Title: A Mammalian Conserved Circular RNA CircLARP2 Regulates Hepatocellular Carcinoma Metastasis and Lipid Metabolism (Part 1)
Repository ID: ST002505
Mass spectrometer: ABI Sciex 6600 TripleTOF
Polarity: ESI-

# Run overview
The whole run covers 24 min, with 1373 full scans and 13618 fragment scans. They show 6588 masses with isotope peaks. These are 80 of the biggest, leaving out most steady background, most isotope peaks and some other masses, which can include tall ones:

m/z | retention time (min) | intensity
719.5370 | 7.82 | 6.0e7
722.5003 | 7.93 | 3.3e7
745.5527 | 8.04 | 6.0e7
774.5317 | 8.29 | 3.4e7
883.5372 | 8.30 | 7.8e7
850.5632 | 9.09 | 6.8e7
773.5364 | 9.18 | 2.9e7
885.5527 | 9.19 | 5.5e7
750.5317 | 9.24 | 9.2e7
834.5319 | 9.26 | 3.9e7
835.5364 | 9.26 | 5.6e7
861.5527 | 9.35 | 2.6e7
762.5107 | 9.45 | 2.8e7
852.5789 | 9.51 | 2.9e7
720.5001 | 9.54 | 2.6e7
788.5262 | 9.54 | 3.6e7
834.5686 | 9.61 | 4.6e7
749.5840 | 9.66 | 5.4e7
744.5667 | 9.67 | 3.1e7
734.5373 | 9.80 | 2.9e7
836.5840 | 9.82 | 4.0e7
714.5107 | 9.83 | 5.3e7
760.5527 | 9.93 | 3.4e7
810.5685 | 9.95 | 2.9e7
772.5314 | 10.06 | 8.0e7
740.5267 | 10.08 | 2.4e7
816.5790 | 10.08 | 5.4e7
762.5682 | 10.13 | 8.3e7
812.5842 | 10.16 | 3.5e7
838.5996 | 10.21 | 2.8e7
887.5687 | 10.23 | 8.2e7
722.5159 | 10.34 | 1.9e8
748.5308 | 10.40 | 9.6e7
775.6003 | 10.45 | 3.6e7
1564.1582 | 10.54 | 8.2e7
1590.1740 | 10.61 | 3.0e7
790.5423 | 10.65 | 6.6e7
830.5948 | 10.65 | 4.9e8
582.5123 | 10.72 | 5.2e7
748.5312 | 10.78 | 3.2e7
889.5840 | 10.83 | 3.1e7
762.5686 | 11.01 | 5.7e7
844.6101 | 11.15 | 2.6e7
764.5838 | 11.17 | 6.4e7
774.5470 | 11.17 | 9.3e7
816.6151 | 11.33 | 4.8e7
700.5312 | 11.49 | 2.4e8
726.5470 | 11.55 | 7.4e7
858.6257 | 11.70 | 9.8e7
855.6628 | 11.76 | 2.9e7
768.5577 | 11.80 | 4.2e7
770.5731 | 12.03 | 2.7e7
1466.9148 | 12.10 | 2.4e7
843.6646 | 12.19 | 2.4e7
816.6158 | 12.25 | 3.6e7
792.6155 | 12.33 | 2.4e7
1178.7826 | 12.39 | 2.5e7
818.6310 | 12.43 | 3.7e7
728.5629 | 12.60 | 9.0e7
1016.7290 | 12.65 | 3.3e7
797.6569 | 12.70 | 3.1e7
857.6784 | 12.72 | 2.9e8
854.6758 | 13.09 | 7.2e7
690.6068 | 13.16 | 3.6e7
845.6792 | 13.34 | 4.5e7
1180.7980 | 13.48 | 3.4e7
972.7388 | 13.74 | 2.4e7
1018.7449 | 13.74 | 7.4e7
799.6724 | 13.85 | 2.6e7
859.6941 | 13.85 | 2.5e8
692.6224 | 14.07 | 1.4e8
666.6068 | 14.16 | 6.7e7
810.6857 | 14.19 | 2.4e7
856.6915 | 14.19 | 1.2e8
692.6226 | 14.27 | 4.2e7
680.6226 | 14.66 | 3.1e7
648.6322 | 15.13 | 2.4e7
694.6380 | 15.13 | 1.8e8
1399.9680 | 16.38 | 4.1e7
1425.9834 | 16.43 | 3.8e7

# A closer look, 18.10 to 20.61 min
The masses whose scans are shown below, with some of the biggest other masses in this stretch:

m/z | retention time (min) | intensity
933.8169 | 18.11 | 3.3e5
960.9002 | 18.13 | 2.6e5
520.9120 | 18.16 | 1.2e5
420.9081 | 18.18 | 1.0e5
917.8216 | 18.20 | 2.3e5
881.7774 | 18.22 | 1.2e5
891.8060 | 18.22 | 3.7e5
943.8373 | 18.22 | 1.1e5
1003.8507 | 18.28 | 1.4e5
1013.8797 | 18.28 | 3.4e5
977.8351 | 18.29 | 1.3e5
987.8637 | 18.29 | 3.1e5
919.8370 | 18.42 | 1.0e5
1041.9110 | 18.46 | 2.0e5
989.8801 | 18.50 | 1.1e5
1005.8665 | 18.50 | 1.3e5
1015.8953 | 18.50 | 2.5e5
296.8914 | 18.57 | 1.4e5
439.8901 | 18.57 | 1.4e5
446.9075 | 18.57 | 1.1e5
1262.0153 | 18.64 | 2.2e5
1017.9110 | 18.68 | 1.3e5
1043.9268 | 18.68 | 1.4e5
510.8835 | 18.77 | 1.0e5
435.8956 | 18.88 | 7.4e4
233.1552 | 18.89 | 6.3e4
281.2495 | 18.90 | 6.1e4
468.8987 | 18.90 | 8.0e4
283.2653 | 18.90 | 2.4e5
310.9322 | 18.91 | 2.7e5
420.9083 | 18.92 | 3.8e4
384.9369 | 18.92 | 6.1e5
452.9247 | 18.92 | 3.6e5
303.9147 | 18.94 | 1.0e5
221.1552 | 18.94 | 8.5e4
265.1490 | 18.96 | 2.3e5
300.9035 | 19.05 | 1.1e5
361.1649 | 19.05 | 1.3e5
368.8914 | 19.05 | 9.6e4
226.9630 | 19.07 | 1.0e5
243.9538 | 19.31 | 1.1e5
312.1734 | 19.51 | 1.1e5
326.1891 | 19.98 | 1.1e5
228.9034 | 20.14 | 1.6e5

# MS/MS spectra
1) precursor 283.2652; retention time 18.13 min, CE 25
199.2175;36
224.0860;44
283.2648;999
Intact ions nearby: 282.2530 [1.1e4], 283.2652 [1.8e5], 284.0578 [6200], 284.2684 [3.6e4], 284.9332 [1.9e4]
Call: Ion formula probably C18H35O2-. A better scan would help confirm this.

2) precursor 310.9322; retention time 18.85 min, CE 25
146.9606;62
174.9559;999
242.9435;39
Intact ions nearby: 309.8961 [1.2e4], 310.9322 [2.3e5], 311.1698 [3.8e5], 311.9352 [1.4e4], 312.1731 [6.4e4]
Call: Reads as inorganic or metal-containing ion. (p = 0.80) The spectrum may be mixed.

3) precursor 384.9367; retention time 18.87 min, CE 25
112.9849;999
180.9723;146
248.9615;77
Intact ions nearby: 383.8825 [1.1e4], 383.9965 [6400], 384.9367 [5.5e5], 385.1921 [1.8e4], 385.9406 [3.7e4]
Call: Reads as salt cluster ion (C6O6F9Na2-). (p = 0.96)

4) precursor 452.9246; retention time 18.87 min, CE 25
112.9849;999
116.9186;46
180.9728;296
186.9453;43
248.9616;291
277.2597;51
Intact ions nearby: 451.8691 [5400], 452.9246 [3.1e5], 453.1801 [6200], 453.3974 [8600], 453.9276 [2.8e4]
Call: Reads as inorganic or metal-containing ion. (p = 0.80)

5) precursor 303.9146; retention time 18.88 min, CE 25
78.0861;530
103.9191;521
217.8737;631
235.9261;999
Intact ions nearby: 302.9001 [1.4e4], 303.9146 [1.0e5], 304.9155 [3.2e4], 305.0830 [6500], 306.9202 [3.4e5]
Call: Reads as inorganic or metal-containing ion. (p = 0.65)

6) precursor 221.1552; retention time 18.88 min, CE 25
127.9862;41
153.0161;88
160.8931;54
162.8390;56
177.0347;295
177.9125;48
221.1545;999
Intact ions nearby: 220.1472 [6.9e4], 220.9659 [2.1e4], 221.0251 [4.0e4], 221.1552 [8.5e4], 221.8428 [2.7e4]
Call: The ion is C14H21O2-. May be an in-source fragment.

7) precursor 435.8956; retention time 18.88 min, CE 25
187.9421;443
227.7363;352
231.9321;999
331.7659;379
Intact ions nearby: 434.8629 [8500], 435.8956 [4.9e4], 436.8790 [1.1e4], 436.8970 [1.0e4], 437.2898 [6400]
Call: Reads as inorganic or metal-containing ion. (p = 0.65)

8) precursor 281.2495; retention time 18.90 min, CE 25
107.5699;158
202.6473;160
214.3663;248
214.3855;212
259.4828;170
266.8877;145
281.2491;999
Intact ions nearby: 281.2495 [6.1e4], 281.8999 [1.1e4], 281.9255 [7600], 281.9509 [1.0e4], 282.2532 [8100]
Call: Ion formula probably C18H33O2-. May be an in-source fragment.

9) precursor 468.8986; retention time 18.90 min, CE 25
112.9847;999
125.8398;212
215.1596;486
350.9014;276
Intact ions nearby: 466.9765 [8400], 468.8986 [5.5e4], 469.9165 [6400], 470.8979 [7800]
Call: Reads as inorganic or metal-containing ion. (p = 0.65)

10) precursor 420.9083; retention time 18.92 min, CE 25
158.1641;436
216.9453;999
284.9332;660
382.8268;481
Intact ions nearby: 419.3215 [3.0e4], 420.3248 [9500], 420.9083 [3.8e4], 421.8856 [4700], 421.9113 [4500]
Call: Reads as inorganic or metal-containing ion. (p = 0.65)

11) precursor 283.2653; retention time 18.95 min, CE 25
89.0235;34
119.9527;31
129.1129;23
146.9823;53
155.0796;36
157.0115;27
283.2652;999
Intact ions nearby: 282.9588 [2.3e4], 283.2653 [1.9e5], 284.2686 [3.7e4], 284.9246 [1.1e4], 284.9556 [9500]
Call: Ion formula probably C18H35O2-.

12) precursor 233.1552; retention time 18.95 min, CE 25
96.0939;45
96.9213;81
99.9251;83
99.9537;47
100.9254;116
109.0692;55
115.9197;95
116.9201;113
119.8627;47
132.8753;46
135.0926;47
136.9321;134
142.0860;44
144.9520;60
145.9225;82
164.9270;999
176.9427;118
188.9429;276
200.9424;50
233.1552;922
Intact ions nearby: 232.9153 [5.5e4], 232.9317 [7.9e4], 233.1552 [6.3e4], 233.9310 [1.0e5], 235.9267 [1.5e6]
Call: Reads as inorganic or metal-containing ion. (p = 0.80) The spectrum may be mixed.

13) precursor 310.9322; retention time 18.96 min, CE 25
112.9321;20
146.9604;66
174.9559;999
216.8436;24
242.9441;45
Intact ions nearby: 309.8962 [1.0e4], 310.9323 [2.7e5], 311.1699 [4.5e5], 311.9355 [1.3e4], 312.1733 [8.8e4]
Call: Reads as inorganic or metal-containing ion. (p = 0.80) The spectrum may be mixed.

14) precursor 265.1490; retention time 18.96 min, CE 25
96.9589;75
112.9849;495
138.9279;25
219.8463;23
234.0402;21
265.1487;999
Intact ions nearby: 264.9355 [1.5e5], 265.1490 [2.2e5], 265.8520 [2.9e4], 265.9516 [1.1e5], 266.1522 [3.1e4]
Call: Ion formula probably C12H25O4S-.

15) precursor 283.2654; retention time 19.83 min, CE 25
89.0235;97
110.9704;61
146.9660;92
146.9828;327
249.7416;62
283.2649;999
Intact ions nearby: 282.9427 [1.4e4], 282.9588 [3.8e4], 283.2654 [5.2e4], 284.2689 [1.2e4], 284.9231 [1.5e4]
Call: Ion formula probably C18H35O2-. The spectrum may be mixed.

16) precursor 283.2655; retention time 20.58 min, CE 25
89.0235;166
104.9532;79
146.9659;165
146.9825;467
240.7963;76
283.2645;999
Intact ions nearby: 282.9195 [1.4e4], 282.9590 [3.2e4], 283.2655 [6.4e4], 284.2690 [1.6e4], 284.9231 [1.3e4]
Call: Ion formula probably C18H35O2-.

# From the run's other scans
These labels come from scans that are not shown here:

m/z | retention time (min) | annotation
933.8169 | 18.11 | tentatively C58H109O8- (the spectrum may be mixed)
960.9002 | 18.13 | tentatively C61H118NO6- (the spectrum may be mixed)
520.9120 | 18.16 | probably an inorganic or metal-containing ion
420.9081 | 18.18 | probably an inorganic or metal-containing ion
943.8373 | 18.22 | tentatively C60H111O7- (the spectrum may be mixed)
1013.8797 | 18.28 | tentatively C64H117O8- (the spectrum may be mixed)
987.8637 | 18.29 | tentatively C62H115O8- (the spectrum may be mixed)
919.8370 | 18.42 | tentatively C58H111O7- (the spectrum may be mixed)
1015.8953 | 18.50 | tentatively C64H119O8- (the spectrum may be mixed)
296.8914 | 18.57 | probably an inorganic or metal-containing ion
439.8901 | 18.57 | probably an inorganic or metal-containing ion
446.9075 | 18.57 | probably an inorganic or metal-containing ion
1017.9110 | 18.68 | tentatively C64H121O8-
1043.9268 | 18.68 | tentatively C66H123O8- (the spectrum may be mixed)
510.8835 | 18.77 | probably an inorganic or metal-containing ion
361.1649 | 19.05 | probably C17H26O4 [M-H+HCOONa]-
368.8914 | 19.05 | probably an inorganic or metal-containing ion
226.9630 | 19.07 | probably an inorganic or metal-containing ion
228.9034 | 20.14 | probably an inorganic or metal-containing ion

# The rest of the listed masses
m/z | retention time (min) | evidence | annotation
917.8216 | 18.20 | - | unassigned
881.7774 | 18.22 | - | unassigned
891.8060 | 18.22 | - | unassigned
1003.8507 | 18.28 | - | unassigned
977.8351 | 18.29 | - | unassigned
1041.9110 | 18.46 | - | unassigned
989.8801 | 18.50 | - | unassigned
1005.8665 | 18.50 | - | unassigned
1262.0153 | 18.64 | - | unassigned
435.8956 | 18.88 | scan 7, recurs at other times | probably an inorganic or metal-containing ion (perhaps background, or a peak's tail)
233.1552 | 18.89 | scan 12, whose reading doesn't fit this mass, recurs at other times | unassigned (perhaps background, or a peak's tail)
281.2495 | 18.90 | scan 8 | tentatively C18H33O2-
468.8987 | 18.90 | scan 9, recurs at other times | probably an inorganic or metal-containing ion (perhaps background, or a peak's tail)
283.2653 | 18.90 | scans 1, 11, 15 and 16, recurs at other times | tentatively C18H35O2- (perhaps background, or a peak's tail)
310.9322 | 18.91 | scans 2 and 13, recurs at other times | probably an inorganic or metal-containing ion (perhaps background, or a peak's tail)
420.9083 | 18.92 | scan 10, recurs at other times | probably an inorganic or metal-containing ion (perhaps background, or a peak's tail)
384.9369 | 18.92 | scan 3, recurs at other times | probably a salt cluster ion (perhaps background, or a peak's tail)
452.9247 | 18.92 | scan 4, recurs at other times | probably an inorganic or metal-containing ion (perhaps background, or a peak's tail)
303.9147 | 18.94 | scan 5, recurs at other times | probably an inorganic or metal-containing ion (perhaps background, or a peak's tail)
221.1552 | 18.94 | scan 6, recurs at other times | probably C14H21O2- (perhaps background, or a peak's tail)
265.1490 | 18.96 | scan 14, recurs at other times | tentatively C12H25O4S- (perhaps background, or a peak's tail)
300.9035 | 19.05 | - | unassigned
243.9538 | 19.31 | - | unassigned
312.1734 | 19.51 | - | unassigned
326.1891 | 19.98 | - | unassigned